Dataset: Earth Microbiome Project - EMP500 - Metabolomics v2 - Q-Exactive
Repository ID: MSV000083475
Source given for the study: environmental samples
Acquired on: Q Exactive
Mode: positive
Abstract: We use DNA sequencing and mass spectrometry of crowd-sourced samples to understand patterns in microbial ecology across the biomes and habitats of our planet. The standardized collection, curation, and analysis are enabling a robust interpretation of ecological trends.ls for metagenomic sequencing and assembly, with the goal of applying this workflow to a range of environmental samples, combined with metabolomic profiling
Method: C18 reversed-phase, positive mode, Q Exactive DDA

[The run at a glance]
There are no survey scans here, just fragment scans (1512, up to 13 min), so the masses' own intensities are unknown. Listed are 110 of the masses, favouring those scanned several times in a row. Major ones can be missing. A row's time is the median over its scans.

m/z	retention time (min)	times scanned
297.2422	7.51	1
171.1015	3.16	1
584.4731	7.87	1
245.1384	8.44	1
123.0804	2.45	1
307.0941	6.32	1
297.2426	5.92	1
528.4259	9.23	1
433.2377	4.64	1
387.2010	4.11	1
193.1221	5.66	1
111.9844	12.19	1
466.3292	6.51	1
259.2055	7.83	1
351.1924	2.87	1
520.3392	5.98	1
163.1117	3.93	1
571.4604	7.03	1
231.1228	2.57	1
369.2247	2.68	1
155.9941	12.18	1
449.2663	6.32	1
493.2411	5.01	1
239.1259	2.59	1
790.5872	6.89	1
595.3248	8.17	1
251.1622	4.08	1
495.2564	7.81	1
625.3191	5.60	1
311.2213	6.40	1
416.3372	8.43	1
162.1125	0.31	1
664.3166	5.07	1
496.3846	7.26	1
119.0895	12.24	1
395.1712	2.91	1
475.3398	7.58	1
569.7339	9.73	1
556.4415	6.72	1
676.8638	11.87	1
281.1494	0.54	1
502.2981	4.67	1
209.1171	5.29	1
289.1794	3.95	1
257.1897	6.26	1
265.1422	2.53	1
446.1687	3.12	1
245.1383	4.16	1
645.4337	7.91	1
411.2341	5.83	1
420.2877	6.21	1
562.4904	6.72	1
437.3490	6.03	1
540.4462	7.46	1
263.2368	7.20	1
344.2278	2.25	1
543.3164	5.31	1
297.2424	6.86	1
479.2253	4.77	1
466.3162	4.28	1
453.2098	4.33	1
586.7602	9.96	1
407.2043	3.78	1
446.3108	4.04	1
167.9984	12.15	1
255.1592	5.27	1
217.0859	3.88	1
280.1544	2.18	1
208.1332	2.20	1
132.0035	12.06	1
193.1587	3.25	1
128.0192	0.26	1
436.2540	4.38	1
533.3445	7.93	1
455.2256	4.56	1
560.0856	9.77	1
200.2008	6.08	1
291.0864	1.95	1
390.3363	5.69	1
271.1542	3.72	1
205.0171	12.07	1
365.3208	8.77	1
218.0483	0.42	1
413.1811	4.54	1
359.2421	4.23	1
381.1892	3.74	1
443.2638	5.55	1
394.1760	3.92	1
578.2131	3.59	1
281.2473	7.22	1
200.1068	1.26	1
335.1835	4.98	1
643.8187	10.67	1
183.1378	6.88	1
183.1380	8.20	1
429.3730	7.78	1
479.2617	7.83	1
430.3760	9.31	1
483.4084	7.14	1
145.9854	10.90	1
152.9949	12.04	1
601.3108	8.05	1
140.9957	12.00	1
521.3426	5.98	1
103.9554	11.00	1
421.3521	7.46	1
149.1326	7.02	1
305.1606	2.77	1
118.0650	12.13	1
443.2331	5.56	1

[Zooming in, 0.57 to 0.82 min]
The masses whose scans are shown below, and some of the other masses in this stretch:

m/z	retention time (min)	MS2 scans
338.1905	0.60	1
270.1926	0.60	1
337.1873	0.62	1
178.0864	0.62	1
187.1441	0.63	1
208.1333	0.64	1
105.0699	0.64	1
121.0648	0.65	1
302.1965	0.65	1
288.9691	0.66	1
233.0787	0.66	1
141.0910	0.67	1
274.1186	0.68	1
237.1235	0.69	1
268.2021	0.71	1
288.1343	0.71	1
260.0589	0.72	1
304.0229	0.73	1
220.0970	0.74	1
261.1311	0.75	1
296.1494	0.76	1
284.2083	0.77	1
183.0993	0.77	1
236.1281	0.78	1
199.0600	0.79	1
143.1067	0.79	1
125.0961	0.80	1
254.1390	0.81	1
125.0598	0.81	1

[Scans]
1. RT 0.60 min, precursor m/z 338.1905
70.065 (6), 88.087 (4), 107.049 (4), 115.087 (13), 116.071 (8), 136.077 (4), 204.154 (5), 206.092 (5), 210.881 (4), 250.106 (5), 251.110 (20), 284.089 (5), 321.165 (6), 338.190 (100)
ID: Ion C16H25N4O4+, likely [M+H]+ of C16H24N4O4; structure open. Class: Carboxylic acids and derivatives. What was isolated is the M+1 isotope of that ion.

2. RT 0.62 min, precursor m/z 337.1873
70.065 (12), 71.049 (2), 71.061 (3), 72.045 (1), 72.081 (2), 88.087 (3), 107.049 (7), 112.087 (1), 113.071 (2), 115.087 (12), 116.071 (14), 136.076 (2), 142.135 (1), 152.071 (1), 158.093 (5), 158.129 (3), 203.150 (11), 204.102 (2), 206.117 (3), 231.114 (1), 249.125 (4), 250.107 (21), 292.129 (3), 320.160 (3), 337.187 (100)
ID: Ion C16H25N4O4+, likely [M+H]+ of C16H24N4O4; structure open.
Fragment ions: m/z 70.065 C4H8N+ | m/z 71.049 C4H7O+ | m/z 71.061 C3H7N2+ | m/z 72.045 C3H6NO+ | m/z 72.081 C4H10N+ | m/z 88.087 C3H10N3+ | m/z 107.049 C7H7O+ | m/z 112.087 C5H10N3+ | m/z 113.071 C5H9N2O+ | m/z 115.087 C5H11N2O+ | m/z 116.071 C5H10NO2+ | m/z 136.076 C8H10NO+ | m/z 142.135 C7H16N3+ (loss of C9H9NO4) | m/z 152.071 C8H10NO2+ (loss of C8H15N3O2) | m/z 158.093 C6H12N3O2+ (loss of C10H13NO2) | m/z 158.129 C7H16N3O+ (loss of C9H9NO3) | m/z 203.150 C8H19N4O2+ (loss of C8H6O2) | m/z 204.102 C12H14NO2+ (loss of C4H11N3O2) | m/z 206.117 C12H16NO2+ (loss of C4H9N3O2) | m/z 231.114 C13H15N2O2+ (loss of C3H10N2O2) | m/z 250.107 C13H16NO4+ (loss of C3H9N3) | m/z 292.129 C14H18N3O4+ (loss of C2H7N) | m/z 320.160 C16H22N3O4+ (loss of NH3) | m/z 337.187 C16H25N4O4+ (precursor)

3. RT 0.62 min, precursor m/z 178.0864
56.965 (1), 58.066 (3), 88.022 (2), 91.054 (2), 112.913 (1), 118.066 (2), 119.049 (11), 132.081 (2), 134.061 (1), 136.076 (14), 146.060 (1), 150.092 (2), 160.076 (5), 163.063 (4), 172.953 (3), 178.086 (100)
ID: Ion formula C10H12NO2+; adduct and structure open.
Fragment ions: m/z 58.066 C3H8N+ (loss of C7H4O2) | m/z 91.054 C7H7+ (loss of C3H5NO2) | m/z 118.066 C8H8N+ (loss of C2H4O2) | m/z 119.049 C8H7O+ (loss of C2H5NO) | m/z 132.081 C9H10N+ (loss of CH2O2) | m/z 134.061 C8H8NO+ (loss of C2H4O) | m/z 136.076 C8H10NO+ (loss of C2H2O) | m/z 146.060 C9H8NO+ (loss of CH4O) | m/z 150.092 C9H12NO+ (loss of CO) | m/z 160.076 C10H10NO+ (loss of H2O) | m/z 163.063 C9H9NO2+• | m/z 178.086 C10H12NO2+ (precursor)

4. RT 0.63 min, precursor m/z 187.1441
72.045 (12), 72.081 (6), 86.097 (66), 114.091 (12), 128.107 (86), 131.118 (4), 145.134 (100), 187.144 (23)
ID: N-(5-acetamidopentyl)acetamide, C9H18N2O2, [M+H]+, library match (level 2). SMILES CC(=O)NCCCCCNC(C)=O.
Fragment ions: m/z 72.045 C3H6NO+ (loss of C6H13NO) | m/z 72.081 C4H10N+ (loss of C5H9NO2) | m/z 86.097 C5H12N+ (loss of C4H7NO2) | m/z 114.091 C6H12NO+ (*CCCCNC(C)=O) | m/z 128.107 C7H14NO+ (*CCCCCNC(C)=O) | m/z 131.118 C6H15N2O+ (loss of C3H4O) | m/z 145.134 C7H17N2O+ (loss of C2H2O) | m/z 187.144 C9H19N2O2+ (precursor)

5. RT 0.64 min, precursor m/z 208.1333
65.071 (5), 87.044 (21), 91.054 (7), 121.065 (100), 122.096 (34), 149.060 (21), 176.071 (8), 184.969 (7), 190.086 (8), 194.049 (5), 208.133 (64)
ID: Ion formula C12H18NO2+; adduct and structure open.
Fragment ions: m/z 87.044 C4H7O2+ (loss of C8H11N) | m/z 91.054 C7H7+ (loss of C5H11NO2) | m/z 121.065 C8H9O+ (loss of C4H9NO) | m/z 122.096 C8H12N+ (loss of C4H6O2) | m/z 149.060 C9H9O2+ (loss of C3H9N) | m/z 208.133 C12H18NO2+ (precursor)

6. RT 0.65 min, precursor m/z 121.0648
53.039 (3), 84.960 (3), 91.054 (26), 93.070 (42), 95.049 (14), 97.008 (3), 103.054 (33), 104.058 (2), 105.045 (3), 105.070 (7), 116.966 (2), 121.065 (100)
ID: Ion formula C8H9O+; adduct and structure open.
Fragment ions: m/z 53.039 C4H5+ (loss of C4H4O) | m/z 91.054 C7H7+ (loss of CH2O) | m/z 93.070 C7H9+ (loss of CO) | m/z 95.049 C6H7O+ (loss of C2H2) | m/z 103.054 C8H7+ (loss of H2O) | m/z 121.065 C8H9O+ (precursor)

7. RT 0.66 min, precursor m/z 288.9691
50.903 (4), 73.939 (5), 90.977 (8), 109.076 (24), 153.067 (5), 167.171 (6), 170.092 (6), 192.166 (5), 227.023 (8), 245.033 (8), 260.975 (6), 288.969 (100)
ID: Precursor loses CO to 260.975. No formula scored well. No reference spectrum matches.

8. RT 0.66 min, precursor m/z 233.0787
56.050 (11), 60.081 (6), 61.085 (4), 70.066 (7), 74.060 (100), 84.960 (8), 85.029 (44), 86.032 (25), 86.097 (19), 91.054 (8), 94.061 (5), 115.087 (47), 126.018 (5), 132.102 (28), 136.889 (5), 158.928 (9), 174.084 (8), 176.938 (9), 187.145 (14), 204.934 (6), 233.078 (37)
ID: Fragments with one fitting formula: 115.087 C5H11N2O+, 91.054 C7H7+, 86.097 C5H12N+, 85.029 C4H5O2+, 74.060 C3H8NO+, 70.066 C4H8N+, 60.081 C3H10N+, 56.050 C3H6N+. Possible markers: 86.097 (leucine or isoleucine immonium), 85.029 (the acylcarnitine marker). No formula scored well. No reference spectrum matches.

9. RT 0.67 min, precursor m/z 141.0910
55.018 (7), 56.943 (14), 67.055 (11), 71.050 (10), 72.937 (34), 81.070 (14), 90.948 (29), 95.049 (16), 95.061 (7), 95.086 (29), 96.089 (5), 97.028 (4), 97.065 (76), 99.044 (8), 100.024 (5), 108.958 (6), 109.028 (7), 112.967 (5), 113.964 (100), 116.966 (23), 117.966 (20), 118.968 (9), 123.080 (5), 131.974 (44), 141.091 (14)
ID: Ion formula C8H13O2+; adduct and structure open. Some main peaks are unassigned, so the spectrum may be mixed.

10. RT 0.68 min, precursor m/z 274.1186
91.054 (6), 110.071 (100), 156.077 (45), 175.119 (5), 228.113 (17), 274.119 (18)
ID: Tentatively O=C(Cc1ccccc1)NC(Cc1cnc[nH]1)C(=O)O (C14H15N3O3, [M+H]+).
Fragment ions: m/z 91.054 C7H7+ (loss of C7H9N3O3) | m/z 110.071 C5H8N3+ (loss of C9H8O3) | m/z 156.077 C6H10N3O2+ (loss of C8H6O) | m/z 228.113 C13H14N3O+ (loss of CH2O2) | m/z 274.119 C14H16N3O3+ (precursor)
Candidates for C14H15N3O3 [M+H]+, with the chance of each: O=C(Cc1ccccc1)NC(Cc1cnc[nH]1)C(=O)O 0.62 | something else 0.38

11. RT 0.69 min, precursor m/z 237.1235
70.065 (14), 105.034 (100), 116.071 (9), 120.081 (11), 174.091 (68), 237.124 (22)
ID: Tentatively n5-benzoylornithine, NC(CCCNC(=O)c1ccccc1)C(=O)O (C12H16N2O3, [M+H]+).
Fragment ions: m/z 70.065 C4H8N+ (loss of C8H9NO3) | m/z 105.034 C7H5O+ (loss of C5H12N2O2) | m/z 116.071 C5H10NO2+ (loss of C7H7NO) | m/z 120.081 C8H10N+ (loss of C4H7NO3) | m/z 174.091 C11H12NO+ (loss of CH5NO2) | m/z 237.124 C12H17N2O3+ (precursor)
Candidates for C12H16N2O3 [M+H]+, with the chance of each: n5-benzoylornithine, NC(CCCNC(=O)c1ccccc1)C(=O)O 0.66 | 5-amino-2-benzamidopentanoic acid, NCCCC(NC(=O)c1ccccc1)C(=O)O 0.07 | something else 0.27

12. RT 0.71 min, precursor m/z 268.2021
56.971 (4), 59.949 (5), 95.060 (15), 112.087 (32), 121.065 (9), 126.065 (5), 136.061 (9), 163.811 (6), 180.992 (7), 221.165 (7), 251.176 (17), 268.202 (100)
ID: Ion C14H26N3O2+, likely [M+H]+ of C14H25N3O2; structure open.
Fragment ions: m/z 95.060 C5H7N2+ (loss of C9H19NO2) | m/z 112.087 C5H10N3+ (loss of C9H16O2) | m/z 121.065 C8H9O+ (loss of C6H17N3O) | m/z 126.065 C5H8N3O+ (loss of C9H18O) | m/z 221.165 C13H21N2O+ (loss of CH5NO) | m/z 251.176 C14H23N2O2+ (loss of NH3) | m/z 268.202 C14H26N3O2+ (precursor)

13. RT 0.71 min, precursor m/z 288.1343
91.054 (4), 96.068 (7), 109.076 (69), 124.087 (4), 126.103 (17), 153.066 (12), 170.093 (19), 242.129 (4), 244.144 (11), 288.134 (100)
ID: Ion formula C15H18N3O3+; adduct and structure open.
Fragment ions: m/z 91.054 C7H7+ (loss of C8H11N3O3) | m/z 109.076 C6H9N2+ (loss of C9H9NO3) | m/z 124.087 C6H10N3+ (loss of C9H8O3) | m/z 126.103 C6H12N3+ (loss of C9H6O3) | m/z 153.066 C7H9N2O2+ (loss of C8H9NO) | m/z 170.093 C7H12N3O2+ (loss of C8H6O) | m/z 242.129 C14H16N3O+ (loss of CH2O2) | m/z 244.144 C14H18N3O+ (loss of CO2) | m/z 288.134 C15H18N3O3+ (precursor)

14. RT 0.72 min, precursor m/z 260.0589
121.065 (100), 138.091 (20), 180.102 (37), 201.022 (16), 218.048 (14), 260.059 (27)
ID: Likely [4-(2-acetamidoethyl)phenyl] hydrogen sulfate, CC(=O)NCCc1ccc(OS(=O)(=O)O)cc1 (C10H13NO5S, [M+H]+). Class: Organic sulfuric acids and derivatives.
Fragment ions: m/z 121.065 C8H9O+ (loss of C2H5NO4S) | m/z 138.091 C8H12NO+ (loss of C2H2O4S) | m/z 180.102 C10H14NO2+ (*Oc1ccc(CCNC(C)=O)cc1) | m/z 201.022 C8H9O4S+ (*CCc1ccc(OS(=O)(=O)O)cc1) | m/z 218.048 C8H12NO4S+ (loss of C2H2O) | m/z 260.059 C10H14NO5S+ (precursor)
Candidates for C10H13NO5S [M+H]+, with the chance of each: [4-(2-acetamidoethyl)phenyl] hydrogen sulfate, CC(=O)NCCc1ccc(OS(=O)(=O)O)cc1 0.74 | something else 0.26

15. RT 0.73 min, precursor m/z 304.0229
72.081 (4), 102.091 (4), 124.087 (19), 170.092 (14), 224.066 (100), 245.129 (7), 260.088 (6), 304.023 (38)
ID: Appears at about the same time as scan 14, and together they fit one molecule, C10H13NO5S, as [M+H]+ there and [M+2Na-H]+ here. Going by this scan only: Precursor loses SO3 to 224.066. No formula scored well. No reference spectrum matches.

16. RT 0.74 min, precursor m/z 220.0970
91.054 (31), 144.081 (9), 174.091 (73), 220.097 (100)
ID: Ion formula C12H14NO3+; adduct and structure open.
Fragment ions: m/z 91.054 C7H7+ (loss of C5H7NO3) | m/z 144.081 C10H10N+ (loss of C2H4O3) | m/z 174.091 C11H12NO+ (loss of CH2O2) | m/z 220.097 C12H14NO3+ (precursor)

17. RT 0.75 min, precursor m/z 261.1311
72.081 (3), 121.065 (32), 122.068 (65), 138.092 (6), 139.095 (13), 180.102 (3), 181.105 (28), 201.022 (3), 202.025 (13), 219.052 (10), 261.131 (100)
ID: Ion formula C10H22NaO6+; adduct and structure open. This ion alone may not settle the call.

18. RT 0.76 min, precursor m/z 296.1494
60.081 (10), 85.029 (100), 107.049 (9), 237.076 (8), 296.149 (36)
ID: Ion formula C15H22NO5+; adduct and structure open. Class: Fatty Acyls.
Fragment ions: m/z 60.081 C3H10N+ | m/z 85.029 C4H5O2+ | m/z 107.049 C7H7O+ (loss of C8H15NO4) | m/z 237.076 C12H13O5+ (loss of C3H9N) | m/z 296.149 C15H22NO5+ (precursor)

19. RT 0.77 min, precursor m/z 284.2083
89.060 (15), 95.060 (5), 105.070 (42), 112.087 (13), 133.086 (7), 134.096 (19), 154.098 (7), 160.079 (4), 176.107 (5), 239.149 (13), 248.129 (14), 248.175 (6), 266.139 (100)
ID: Best ion formula, uncertain: C13H26N5O2+. This ion alone may not settle the call.

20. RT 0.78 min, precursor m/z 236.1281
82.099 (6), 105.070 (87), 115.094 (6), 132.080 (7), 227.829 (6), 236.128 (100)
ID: Ion formula C13H18NO3+; adduct and structure open.
Fragment ions: m/z 105.070 C8H9+ (loss of C5H9NO3) | m/z 132.080 C9H10N+ (loss of C4H8O3) | m/z 236.128 C13H18NO3+ (precursor)

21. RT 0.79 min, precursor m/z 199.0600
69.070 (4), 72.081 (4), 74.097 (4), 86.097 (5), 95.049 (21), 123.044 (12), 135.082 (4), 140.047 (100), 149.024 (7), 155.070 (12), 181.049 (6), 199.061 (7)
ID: Level 3: C9H10O5 | [M+H]+ | Syringic acid or isomer | COc1cc(C(=O)O)cc(OC)c1O.
Fragment ions: m/z 95.049 C6H7O+ (loss of C3H4O4) | m/z 123.044 C7H7O2+ (loss of C2H4O3) | m/z 140.047 C7H8O3+• | m/z 149.024 C8H5O3+ | m/z 155.070 C8H11O3+ (loss of CO2) | m/z 181.049 C9H9O4+ (loss of H2O) | m/z 199.061 C9H11O5+ (precursor)

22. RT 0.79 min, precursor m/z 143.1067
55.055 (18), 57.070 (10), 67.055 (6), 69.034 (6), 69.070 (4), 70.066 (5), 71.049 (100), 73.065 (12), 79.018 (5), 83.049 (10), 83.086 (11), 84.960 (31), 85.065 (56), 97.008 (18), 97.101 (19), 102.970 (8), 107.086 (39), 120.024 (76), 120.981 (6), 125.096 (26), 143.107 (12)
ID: Ion formula C8H15O2+; adduct and structure open.
Fragment ions: m/z 55.055 C4H7+ (loss of C4H8O2) | m/z 57.070 C4H9+ (loss of C4H6O2) | m/z 67.055 C5H7+ (loss of C3H8O2) | m/z 69.034 C4H5O+ (loss of C4H10O) | m/z 69.070 C5H9+ (loss of C3H6O2) | m/z 71.049 C4H7O+ (loss of C4H8O) | m/z 73.065 C4H9O+ (loss of C4H6O) | m/z 83.049 C5H7O+ (loss of C3H8O) | m/z 83.086 C6H11+ (loss of C2H4O2) | m/z 85.065 C5H9O+ (loss of C3H6O) | m/z 97.101 C7H13+ (loss of CH2O2) | m/z 107.086 C8H11+ (loss of 2 H2O) | m/z 125.096 C8H13O+ (loss of H2O) | m/z 143.107 C8H15O2+ (precursor)

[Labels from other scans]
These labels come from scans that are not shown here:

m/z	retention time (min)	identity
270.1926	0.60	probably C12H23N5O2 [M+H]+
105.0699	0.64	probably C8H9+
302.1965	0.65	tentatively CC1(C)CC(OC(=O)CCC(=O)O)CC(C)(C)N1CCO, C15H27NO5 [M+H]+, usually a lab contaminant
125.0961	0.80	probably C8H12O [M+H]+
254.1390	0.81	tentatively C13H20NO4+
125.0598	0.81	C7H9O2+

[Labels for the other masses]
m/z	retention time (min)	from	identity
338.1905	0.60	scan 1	perhaps an isotope peak of C16H25N4O4+
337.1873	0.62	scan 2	probably C16H24N4O4 [M+H]+
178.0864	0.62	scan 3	C10H12NO2+
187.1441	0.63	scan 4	putatively N-(5-acetamidopentyl)acetamide, C9H18N2O2 [M+H]+
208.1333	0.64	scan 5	C12H18NO2+
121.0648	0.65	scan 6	C8H9O+
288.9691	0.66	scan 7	no label
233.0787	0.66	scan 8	no label
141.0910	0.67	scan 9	probably C8H13O2+ (the spectrum may be mixed)
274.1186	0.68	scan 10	tentatively O=C(Cc1ccccc1)NC(Cc1cnc[nH]1)C(=O)O, C14H15N3O3 [M+H]+
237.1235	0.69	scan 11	tentatively n5-benzoylornithine, C12H16N2O3 [M+H]+
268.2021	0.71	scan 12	probably C14H25N3O2 [M+H]+
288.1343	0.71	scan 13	C15H18N3O3+
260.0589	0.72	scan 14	likely [4-(2-acetamidoethyl)phenyl] hydrogen sulfate, C10H13NO5S [M+H]+
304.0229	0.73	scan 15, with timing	probably [M+2Na-H]+ of the molecule that gives 260.0589 (C10H13NO5S)
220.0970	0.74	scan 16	C12H14NO3+
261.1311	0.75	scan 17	probably C10H22NaO6+
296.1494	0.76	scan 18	C15H22NO5+
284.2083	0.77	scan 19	tentatively C13H26N5O2+
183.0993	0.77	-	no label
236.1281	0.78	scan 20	C13H18NO3+
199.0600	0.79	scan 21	tentatively Syringic acid or an isomer, C9H10O5 [M+H]+
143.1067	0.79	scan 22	C8H15O2+

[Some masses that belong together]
- At 0.72 min, 2 masses probably come from one molecule, likely [4-(2-acetamidoethyl)phenyl] hydrogen sulfate (C10H13NO5S): 260.0589 [M+H]+ and 304.0229 [M+2Na-H]+.